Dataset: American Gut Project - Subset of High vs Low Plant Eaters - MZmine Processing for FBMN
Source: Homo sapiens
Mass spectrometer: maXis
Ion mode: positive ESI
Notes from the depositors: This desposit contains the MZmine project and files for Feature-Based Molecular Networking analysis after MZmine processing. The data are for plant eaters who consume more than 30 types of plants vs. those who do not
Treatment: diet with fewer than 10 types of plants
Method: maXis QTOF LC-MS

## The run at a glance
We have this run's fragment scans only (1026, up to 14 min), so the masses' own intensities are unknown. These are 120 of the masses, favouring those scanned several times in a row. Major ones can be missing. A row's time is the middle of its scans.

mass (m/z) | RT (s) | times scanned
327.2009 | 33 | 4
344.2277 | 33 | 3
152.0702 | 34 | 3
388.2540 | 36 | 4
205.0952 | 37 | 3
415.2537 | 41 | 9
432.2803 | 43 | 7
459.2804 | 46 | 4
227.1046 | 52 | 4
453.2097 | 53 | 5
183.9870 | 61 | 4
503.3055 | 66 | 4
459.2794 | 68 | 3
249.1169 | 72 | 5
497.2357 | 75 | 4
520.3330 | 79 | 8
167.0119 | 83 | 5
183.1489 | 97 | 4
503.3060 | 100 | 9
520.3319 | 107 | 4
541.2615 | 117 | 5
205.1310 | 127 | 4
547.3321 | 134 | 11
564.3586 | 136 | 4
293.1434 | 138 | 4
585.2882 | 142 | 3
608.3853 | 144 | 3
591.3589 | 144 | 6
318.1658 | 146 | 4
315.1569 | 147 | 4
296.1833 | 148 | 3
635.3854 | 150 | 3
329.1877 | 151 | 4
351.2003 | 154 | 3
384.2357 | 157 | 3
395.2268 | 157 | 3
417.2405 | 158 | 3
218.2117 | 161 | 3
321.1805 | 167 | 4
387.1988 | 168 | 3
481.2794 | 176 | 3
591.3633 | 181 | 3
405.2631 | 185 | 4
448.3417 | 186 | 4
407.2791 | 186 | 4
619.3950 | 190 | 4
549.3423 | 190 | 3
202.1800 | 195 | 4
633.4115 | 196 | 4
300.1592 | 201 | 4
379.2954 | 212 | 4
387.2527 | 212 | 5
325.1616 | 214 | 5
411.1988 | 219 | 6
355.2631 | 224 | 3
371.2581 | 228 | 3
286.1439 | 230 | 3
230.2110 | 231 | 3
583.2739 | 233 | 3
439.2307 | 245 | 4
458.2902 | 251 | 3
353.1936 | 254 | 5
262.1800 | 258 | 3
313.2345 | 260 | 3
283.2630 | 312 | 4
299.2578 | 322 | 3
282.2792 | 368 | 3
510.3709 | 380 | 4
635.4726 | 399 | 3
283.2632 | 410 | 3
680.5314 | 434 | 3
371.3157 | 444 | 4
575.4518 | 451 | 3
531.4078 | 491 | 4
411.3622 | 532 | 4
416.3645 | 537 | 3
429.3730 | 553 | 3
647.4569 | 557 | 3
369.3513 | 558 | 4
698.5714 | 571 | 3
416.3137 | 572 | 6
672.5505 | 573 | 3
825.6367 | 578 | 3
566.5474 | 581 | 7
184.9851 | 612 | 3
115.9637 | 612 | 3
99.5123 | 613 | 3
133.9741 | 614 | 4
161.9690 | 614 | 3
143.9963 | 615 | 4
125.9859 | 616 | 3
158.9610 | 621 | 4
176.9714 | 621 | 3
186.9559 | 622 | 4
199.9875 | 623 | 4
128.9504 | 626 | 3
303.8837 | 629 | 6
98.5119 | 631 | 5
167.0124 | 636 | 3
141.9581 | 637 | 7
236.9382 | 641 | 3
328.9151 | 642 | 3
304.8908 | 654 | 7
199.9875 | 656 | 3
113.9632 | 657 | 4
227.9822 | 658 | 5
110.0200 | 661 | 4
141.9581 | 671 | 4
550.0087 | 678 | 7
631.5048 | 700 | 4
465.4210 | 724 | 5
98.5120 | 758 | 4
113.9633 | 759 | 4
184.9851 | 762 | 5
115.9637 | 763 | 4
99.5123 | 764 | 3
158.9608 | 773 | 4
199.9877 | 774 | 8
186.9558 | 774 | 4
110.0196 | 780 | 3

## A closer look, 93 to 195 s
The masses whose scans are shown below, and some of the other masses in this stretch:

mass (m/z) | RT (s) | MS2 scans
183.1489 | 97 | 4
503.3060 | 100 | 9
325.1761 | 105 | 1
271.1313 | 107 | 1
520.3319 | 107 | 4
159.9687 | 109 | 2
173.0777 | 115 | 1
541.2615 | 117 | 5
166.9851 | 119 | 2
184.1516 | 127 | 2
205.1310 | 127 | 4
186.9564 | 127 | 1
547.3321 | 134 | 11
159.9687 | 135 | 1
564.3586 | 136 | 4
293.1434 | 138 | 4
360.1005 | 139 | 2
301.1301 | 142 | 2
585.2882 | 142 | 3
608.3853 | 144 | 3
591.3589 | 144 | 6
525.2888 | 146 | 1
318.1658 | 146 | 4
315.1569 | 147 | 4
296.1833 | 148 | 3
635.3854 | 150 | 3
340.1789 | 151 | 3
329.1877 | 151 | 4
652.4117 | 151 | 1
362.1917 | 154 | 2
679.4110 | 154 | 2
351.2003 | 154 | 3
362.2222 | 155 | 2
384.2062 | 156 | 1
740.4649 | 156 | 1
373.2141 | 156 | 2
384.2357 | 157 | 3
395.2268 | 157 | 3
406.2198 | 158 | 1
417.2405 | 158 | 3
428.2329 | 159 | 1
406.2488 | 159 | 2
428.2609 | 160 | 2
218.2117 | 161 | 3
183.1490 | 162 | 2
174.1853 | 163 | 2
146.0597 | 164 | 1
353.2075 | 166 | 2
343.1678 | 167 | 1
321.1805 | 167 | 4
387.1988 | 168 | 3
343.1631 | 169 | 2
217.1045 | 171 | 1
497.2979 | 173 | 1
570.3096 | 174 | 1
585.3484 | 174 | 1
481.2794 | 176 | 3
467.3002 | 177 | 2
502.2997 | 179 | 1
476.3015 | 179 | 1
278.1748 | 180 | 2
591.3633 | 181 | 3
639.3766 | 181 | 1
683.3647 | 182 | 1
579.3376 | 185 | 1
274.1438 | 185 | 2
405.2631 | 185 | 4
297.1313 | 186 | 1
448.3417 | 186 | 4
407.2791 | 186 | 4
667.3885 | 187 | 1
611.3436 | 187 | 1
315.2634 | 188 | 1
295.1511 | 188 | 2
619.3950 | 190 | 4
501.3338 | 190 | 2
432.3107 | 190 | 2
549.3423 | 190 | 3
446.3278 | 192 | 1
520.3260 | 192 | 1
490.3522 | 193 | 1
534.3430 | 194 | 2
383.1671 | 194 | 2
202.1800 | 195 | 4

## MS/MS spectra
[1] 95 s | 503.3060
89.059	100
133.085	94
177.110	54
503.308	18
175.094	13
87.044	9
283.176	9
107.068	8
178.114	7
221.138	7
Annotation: Likely undecaethylene glycol, OCCOCCOCCOCCOCCOCCOCCOCCOCCOCCOCCO (C22H46O12, [M+H]+). Likely class: Organooxygen compounds. This scan alone may not settle the call.
Annotated peaks: 87.044 = C4H7O2+; 89.059 = C4H9O2+ (piece *CCOCCO); 133.085 = C6H13O3+ (piece *CCOCCOCCO); 221.138 = C10H21O5+ (piece *CCOCCOCCOCCOCCO); 503.308 = C22H47O12+ precursor
Possible structures for C22H46O12 [M+H]+ (probability): undecaethylene glycol, OCCOCCOCCOCCOCCOCCOCCOCCOCCOCCOCCO, p=0.78; other, p=0.22

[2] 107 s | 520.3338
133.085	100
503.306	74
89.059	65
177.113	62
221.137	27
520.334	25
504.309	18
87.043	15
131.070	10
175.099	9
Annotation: Likely undecaethylene glycol, OCCOCCOCCOCCOCCOCCOCCOCCOCCOCCOCCO (C22H46O12, [M+NH4]+). Likely class: Organooxygen compounds.
Annotated peaks: 87.043 = C4H7O2+; 89.059 = C4H9O2+ (piece *CCOCCO); 131.070 = C6H11O3+; 133.085 = C6H13O3+ (piece *CCOCCOCCO); 221.137 = C10H21O5+ (piece *CCOCCOCCOCCOCCO); 503.306 = C22H47O12+ (loss of NH3); 520.334 = C22H50NO12+ precursor
Possible structures for C22H46O12 [M+NH4]+ (probability): undecaethylene glycol, OCCOCCOCCOCCOCCOCCOCCOCCOCCOCCOCCO, p=0.84; other, p=0.16

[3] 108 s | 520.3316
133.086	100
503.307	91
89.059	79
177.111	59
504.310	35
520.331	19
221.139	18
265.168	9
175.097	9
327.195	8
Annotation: Likely undecaethylene glycol, OCCOCCOCCOCCOCCOCCOCCOCCOCCOCCOCCO (C22H46O12, [M+NH4]+). This scan alone may not settle the call.
Annotated peaks: 89.059 = C4H9O2+ (piece *CCOCCO); 133.086 = C6H13O3+ (piece *CCOCCOCCO); 177.111 = C8H17O4+ (piece *CCOCCOCCOCCO); 221.139 = C10H21O5+ (piece *CCOCCOCCOCCOCCO); 520.331 = C22H50NO12+ precursor
Possible structures for C22H46O12 [M+NH4]+ (probability): undecaethylene glycol, OCCOCCOCCOCCOCCOCCOCCOCCOCCOCCOCCO, p=0.78; other, p=0.22

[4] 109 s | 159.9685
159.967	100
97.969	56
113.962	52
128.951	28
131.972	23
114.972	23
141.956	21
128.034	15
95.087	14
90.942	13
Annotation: Likely inorganic or metal-containing ion.

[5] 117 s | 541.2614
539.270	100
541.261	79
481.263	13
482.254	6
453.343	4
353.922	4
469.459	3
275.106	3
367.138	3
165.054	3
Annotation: Composition C22H46KO12+; not identified further. This ion alone may not settle the call.

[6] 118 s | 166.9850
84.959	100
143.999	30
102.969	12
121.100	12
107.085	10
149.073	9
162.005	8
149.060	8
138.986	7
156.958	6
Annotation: Likely inorganic or metal-containing ion.

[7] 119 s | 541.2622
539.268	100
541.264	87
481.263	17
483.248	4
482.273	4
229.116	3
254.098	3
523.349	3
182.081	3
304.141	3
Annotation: Ion formula probably C22H46KO12+. This ion alone may not settle the call.

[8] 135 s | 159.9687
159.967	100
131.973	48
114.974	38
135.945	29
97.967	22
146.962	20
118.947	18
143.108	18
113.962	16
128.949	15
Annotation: Likely inorganic or metal-containing ion.

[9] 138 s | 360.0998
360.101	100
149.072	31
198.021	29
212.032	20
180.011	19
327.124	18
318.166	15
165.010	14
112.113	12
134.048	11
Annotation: Ion formula probably C17H18N3O4S+. This scan alone may not settle the call.

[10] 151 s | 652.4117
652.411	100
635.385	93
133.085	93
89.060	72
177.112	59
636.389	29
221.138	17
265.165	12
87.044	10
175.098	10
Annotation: Likely HO-PEG14-OH, OCCOCCOCCOCCOCCOCCOCCOCCOCCOCCOCCOCCOCCOCCO (C28H58O15, [M+NH4]+). Likely class: Organooxygen compounds.
Annotated peaks: 87.044 = C4H7O2+; 89.060 = C4H9O2+ (piece *CCOCCO); 133.085 = C6H13O3+ (piece *CCOCCOCCO); 177.112 = C8H17O4+ (piece *CCOCCOCCOCCO); 221.138 = C10H21O5+ (piece *CCOCCOCCOCCOCCO); 265.165 = C12H25O6+ (piece *CCOCCOCCOCCOCCOCCO); 652.411 = C28H62NO15+ precursor
Possible structures for C28H58O15 [M+NH4]+ (probability): HO-PEG14-OH, OCCOCCOCCOCCOCCOCCOCCOCCOCCOCCOCCOCCOCCOCCO, p=0.85; other, p=0.15

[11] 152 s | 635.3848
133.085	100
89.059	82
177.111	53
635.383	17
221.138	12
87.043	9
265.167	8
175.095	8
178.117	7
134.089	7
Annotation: Comes out with scan 10, and together they fit one molecule, C28H58O15, as [M+NH4]+ there and [M+H]+ here. Likely HO-PEG14-OH, OCCOCCOCCOCCOCCOCCOCCOCCOCCOCCOCCOCCOCCOCCO (C28H58O15, [M+H]+). Likely class: Organooxygen compounds.
Annotated peaks: 87.043 = C4H7O2+; 89.059 = C4H9O2+ (piece *CCOCCO); 133.085 = C6H13O3+ (piece *CCOCCOCCO); 175.095 = C8H15O4+; 177.111 = C8H17O4+ (piece *CCOCCOCCOCCO); 221.138 = C10H21O5+ (piece *CCOCCOCCOCCOCCO); 635.383 = C28H59O15+ precursor
Possible structures for C28H58O15 [M+H]+ (probability): HO-PEG14-OH, OCCOCCOCCOCCOCCOCCOCCOCCOCCOCCOCCOCCOCCOCCO, p=0.80; other, p=0.20

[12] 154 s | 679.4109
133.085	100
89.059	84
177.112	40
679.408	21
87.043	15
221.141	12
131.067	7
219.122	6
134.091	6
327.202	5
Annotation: [M+H]+ of C30H62O16; best candidate, uncertain: HO-PEG15-OH, OCCOCCOCCOCCOCCOCCOCCOCCOCCOCCOCCOCCOCCOCCOCCO. Likely class: Organooxygen compounds.
Annotated peaks: 87.043 = C4H7O2+; 89.059 = C4H9O2+; 133.085 = C6H13O3+; 177.112 = C8H17O4+; 219.122 = C10H19O5+; 679.408 = C30H63O16+ precursor
Possible structures for C30H62O16 [M+H]+ (probability): HO-PEG15-OH, OCCOCCOCCOCCOCCOCCOCCOCCOCCOCCOCCOCCOCCOCCOCCO, p=0.68; other, p=0.32

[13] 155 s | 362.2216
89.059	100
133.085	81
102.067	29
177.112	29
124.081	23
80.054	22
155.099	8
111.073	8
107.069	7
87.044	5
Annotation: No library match. No formula scored well. Fragments with one fitting formula: 133.085 C6H13O3+, 89.059 C4H9O2+, 87.044 C4H7O2+. Commonly read as 133.085 (polyethylene glycol unit), 89.059 (polyethylene glycol unit), though other structures fit.

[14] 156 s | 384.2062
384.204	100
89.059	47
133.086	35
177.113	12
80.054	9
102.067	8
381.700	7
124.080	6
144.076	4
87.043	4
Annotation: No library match. No formula scored well. Fragments with one fitting formula: 144.076 C5H10N3O2+, 133.086 C6H13O3+, 89.059 C4H9O2+, 87.043 C4H7O2+. Commonly read as 133.086 (polyethylene glycol unit), 89.059 (polyethylene glycol unit), though other structures fit.

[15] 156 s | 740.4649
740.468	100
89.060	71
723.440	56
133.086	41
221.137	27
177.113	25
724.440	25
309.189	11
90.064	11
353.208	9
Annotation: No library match. No formula scored well. Fragments with one fitting formula: 133.086 C6H13O3+, 89.060 C4H9O2+. Commonly read as 133.086 (polyethylene glycol unit), 89.060 (polyethylene glycol unit), though other structures fit.

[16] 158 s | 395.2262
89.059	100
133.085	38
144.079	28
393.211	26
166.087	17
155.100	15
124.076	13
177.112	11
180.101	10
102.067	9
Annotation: Ion formula probably C18H35O9+. This scan alone may not settle the call.
Annotated peaks: 89.059 = C4H9O2+; 133.085 = C6H13O3+; 177.112 = C8H17O4+

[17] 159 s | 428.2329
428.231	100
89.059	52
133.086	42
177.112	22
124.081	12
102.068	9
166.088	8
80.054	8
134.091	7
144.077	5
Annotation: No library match. No formula scored well. Fragments with one fitting formula: 133.086 C6H13O3+, 89.059 C4H9O2+. Commonly read as 133.086 (polyethylene glycol unit), 89.059 (polyethylene glycol unit), though other structures fit.

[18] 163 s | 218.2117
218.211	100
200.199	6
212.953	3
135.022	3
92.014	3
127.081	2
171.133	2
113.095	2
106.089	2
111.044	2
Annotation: Ion formula probably C12H28NO2+. This scan alone may not settle the call.

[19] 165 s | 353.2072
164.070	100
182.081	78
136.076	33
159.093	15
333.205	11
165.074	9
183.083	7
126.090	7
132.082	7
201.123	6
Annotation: Ion formula probably C18H29N2O5+.
Annotated peaks: 126.090 = C7H12NO+; 136.076 = C8H10NO+; 164.070 = C9H10NO2+; 182.081 = C9H12NO3+; 201.123 = C9H17N2O3+

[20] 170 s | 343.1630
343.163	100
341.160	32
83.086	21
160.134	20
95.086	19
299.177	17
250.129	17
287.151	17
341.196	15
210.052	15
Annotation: Composition C17H24N2NaO4+; not identified further. This ion alone may not settle the call.

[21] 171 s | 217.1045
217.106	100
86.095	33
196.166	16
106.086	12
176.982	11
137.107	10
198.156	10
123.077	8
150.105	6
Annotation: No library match. No formula scored well. Fragments with one fitting formula: 137.107 C8H13N2+, 106.086 C4H12NO2+.

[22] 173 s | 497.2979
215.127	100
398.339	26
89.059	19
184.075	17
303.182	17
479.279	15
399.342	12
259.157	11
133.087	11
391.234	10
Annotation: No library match. No formula scored well. Fragments with one fitting formula: 89.059 C4H9O2+. Commonly read as 89.059 (polyethylene glycol unit), though other structures fit.

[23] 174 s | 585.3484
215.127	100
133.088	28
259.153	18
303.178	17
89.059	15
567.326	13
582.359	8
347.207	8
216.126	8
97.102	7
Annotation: C27H53O13+; most likely C27H52O13 as [M+H]+. No structure assigned. This scan alone may not settle the call.
Annotated peaks: 89.059 = C4H9O2+; 215.127 = C11H19O4+; 259.153 = C13H23O5+; 347.207 = C17H31O7+
Possible structures for C27H52O13 [M+H]+ (probability): O=C(O)CCCCCCCC(=O)OCCOCCOCCOCCOCCOCCOCCOCCOCCO (in silico), p=0.07; C#CCOCCOCCOCCOCCOCCOCCOCCOCCOCCOCCOCCOCCO, p=0.05; other, p=0.88

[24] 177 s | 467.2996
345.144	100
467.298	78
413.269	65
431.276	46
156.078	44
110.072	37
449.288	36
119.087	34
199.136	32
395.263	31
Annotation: Ion formula probably C26H43O7+. Much of the strong signal is not assigned to this ion.

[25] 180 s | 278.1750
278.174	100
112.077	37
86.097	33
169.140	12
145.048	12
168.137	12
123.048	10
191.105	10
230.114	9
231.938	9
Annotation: Ion formula probably C16H24NO3+.

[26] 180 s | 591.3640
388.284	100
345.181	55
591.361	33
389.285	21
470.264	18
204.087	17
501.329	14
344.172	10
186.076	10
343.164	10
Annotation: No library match. No formula scored well. Precursor loses C8H13NO5 to 388.284.

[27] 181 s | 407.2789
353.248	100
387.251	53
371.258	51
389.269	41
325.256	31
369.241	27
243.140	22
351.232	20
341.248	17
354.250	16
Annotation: [M+H]+ of C24H38O5; best candidate, uncertain: 3-alpha-7-beta-12-keto, CC(CCC(=O)O)C1CCC2C3C(O)CC4CC(O)CCC4(C)C3CC(=O)C12C.

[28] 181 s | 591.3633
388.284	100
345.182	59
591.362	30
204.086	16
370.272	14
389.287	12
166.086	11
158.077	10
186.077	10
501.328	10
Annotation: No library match. No formula scored well. Precursor loses C8H13NO5 to 388.284.

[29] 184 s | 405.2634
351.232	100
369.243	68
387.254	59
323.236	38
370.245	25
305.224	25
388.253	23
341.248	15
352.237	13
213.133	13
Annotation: Composition C24H37O5+; not identified further. This scan alone may not settle the call.

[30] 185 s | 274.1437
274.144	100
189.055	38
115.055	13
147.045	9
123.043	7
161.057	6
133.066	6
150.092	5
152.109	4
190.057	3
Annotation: Composition C16H20NO3+; not identified further. This scan alone may not settle the call.

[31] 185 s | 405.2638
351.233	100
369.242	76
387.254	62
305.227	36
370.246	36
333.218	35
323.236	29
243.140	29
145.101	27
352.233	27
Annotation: C24H37O5+; most likely C24H36O5 as [M+H]+. No structure assigned.

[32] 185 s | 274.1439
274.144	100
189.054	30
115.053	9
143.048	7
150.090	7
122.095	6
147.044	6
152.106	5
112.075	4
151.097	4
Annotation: C16H20NO3+; most likely C16H19NO3 as [M+H]+. No structure assigned.
Annotated peaks: 112.075 = C6H10NO+; 115.053 = C9H7+; 147.044 = C9H7O2+; 150.090 = C9H12NO+; 152.106 = C9H14NO+; 189.054 = C11H9O3+ (loss of C5H11N); 274.144 = C16H20NO3+ precursor

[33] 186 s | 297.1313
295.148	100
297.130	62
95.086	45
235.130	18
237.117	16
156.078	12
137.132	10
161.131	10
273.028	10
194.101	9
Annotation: Ion formula probably C13H22NaO6+. This scan alone may not settle the call.

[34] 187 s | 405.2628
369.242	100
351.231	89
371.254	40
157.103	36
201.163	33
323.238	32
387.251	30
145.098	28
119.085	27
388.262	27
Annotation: Composition C24H37O5+; not identified further.

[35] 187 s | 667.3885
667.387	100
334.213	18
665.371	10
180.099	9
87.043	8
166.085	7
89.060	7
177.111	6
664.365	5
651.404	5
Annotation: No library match. No formula scored well. Fragments with one fitting formula: 89.060 C4H9O2+, 87.043 C4H7O2+. Commonly read as 89.060 (polyethylene glycol unit), though other structures fit.

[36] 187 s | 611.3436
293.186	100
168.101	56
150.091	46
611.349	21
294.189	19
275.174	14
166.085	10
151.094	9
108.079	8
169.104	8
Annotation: C33H47N4O7+; most likely C33H46N4O7 as [M+H]+. No structure assigned.
Annotated peaks: 108.079 = C7H10N+; 150.091 = C9H12NO+; 166.085 = C9H12NO2+; 168.101 = C9H14NO2+; 275.174 = C16H23N2O2+; 293.186 = C16H25N2O3+; 611.349 = C33H47N4O7+ precursor

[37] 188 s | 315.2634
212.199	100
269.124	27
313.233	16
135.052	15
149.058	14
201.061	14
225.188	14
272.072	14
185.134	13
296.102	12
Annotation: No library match. No formula scored well.

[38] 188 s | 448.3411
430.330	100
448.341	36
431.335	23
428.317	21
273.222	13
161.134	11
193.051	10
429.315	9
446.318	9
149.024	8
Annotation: Composition C27H46NO4+; not identified further. Likely class: Steroids and steroid derivatives. This scan alone may not settle the call.
Annotated peaks: 430.330 = C27H44NO3+ (loss of H2O); 448.341 = C27H46NO4+ precursor

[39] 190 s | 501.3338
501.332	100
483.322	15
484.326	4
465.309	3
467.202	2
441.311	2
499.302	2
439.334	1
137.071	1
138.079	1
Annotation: Ion formula probably C32H46NaO3+.
Annotated peaks: 441.311 = C30H42NaO+ (loss of C2H4O2); 483.322 = C32H44NaO2+ (loss of H2O); 501.332 = C32H46NaO3+ precursor

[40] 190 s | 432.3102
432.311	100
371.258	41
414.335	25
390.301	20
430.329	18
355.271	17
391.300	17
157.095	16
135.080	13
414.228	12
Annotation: Composition C26H42NO4+; not identified further.

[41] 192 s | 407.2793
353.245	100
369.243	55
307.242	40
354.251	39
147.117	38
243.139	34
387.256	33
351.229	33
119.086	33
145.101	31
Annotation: C24H39O5+; most likely C24H38O5 as [M+H]+. No structure assigned.

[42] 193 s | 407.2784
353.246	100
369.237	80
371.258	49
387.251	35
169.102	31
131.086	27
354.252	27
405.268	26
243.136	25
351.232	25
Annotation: Composition C24H39O5+; not identified further.

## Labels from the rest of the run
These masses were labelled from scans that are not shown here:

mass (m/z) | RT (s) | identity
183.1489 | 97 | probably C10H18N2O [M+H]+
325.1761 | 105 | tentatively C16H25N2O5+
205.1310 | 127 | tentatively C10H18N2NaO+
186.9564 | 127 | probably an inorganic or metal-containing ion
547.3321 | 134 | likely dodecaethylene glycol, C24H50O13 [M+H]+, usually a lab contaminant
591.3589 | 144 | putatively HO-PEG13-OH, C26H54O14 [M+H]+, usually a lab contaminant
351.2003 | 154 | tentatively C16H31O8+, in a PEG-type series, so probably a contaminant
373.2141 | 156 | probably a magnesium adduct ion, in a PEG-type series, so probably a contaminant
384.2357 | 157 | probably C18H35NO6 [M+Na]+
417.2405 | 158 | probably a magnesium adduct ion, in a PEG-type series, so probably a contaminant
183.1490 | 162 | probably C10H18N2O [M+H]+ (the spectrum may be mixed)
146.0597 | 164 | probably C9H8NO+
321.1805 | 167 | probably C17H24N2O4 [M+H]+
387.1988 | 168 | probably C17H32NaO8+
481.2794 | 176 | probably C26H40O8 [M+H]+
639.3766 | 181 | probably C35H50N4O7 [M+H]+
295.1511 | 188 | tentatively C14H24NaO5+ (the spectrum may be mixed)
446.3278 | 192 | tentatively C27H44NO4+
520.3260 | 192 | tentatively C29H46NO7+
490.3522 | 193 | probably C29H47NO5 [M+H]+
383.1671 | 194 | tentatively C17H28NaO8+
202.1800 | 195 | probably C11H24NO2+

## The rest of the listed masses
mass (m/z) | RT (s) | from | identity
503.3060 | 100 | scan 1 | likely undecaethylene glycol, C22H46O12 [M+H]+, usually a lab contaminant
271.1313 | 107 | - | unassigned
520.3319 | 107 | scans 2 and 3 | likely undecaethylene glycol, C22H46O12 [M+NH4]+, usually a lab contaminant
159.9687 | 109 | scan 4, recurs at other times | probably an inorganic or metal-containing ion (perhaps background, or a peak's tail)
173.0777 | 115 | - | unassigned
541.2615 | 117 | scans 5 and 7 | probably C22H46KO12+
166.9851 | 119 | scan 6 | probably an inorganic or metal-containing ion
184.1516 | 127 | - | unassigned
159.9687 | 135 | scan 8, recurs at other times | probably an inorganic or metal-containing ion (perhaps background, or a peak's tail)
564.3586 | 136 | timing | probably [M+NH4]+ of the molecule that gives 547.3321 (likely dodecaethylene glycol), usually a lab contaminant
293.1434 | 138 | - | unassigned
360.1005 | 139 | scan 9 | tentatively C17H18N3O4S+
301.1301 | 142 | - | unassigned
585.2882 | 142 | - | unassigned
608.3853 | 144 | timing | probably [M+NH4]+ of the molecule that gives 591.3589 (putatively HO-PEG13-OH), usually a lab contaminant
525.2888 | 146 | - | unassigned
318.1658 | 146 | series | likely a PEG-type polymer or detergent, one of a series with steps of C2H4O
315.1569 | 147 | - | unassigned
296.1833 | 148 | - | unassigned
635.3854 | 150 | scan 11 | likely HO-PEG14-OH, C28H58O15 [M+H]+, usually a lab contaminant
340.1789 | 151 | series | likely a PEG-type polymer or detergent, one of a series with steps of C2H4O
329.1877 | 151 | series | likely a PEG-type polymer or detergent, one of a series with steps of C2H4O
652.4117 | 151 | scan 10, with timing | probably [M+NH4]+ of the molecule that gives 635.3854 (likely HO-PEG14-OH), usually a lab contaminant
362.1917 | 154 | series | likely a PEG-type polymer or detergent, one of a series with steps of C2H4O
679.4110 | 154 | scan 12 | tentatively HO-PEG15-OH, C30H62O16 [M+H]+, usually a lab contaminant
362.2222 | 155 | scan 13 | unassigned
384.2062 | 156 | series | likely a PEG-type polymer or detergent, one of a series with steps of C2H4O
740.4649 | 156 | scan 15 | unassigned
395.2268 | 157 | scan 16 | tentatively C18H35O9+, in a PEG-type series, so probably a contaminant
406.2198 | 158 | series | likely a PEG-type polymer or detergent, one of a series with steps of C2H4O
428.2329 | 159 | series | likely a PEG-type polymer or detergent, one of a series with steps of C2H4O
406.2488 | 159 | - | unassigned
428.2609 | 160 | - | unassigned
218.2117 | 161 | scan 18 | tentatively C12H28NO2+
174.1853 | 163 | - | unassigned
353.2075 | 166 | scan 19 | tentatively C18H29N2O5+
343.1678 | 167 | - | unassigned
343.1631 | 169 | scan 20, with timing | probably [M+Na]+ of the molecule that gives 321.1805 (C17H24N2O4)
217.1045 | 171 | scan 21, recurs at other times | unassigned (perhaps background, or a peak's tail)
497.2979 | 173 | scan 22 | unassigned
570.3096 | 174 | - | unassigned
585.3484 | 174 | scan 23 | probably C27H52O13 [M+H]+
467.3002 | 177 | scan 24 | tentatively C26H43O7+ (the spectrum may be mixed)
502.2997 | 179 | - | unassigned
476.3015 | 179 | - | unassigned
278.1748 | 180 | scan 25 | tentatively C16H24NO3+
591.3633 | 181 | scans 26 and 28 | unassigned
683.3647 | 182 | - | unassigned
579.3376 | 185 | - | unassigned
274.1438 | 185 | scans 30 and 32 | probably C16H19NO3 [M+H]+
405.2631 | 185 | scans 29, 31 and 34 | probably C24H36O5 [M+H]+
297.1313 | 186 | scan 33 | tentatively C13H22NaO6+
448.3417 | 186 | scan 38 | probably C27H46NO4+
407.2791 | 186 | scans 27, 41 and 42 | tentatively 3-alpha-7-beta-12-keto, C24H38O5 [M+H]+
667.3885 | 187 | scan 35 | unassigned
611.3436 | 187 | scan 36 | probably C33H46N4O7 [M+H]+
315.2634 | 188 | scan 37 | unassigned
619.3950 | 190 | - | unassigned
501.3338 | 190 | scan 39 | tentatively C32H46NaO3+
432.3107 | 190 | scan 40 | probably C26H42NO4+
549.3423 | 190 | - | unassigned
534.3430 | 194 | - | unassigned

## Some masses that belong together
- At 134 s, 2 masses probably come from one molecule, likely dodecaethylene glycol (C24H50O13), usually a lab contaminant: 547.3321 [M+H]+ and 564.3586 [M+NH4]+.
- At 144 s, 2 masses probably come from one molecule, putatively HO-PEG13-OH (C26H54O14), usually a lab contaminant: 591.3589 [M+H]+ and 608.3853 [M+NH4]+.
- At 150 s, 2 masses probably come from one molecule, likely HO-PEG14-OH (C28H58O15), usually a lab contaminant: 635.3854 [M+H]+ and 652.4117 [M+NH4]+.
- At 167 s, 2 masses probably come from one molecule, C17H24N2O4: 321.1805 [M+H]+ and 343.1631 [M+Na]+.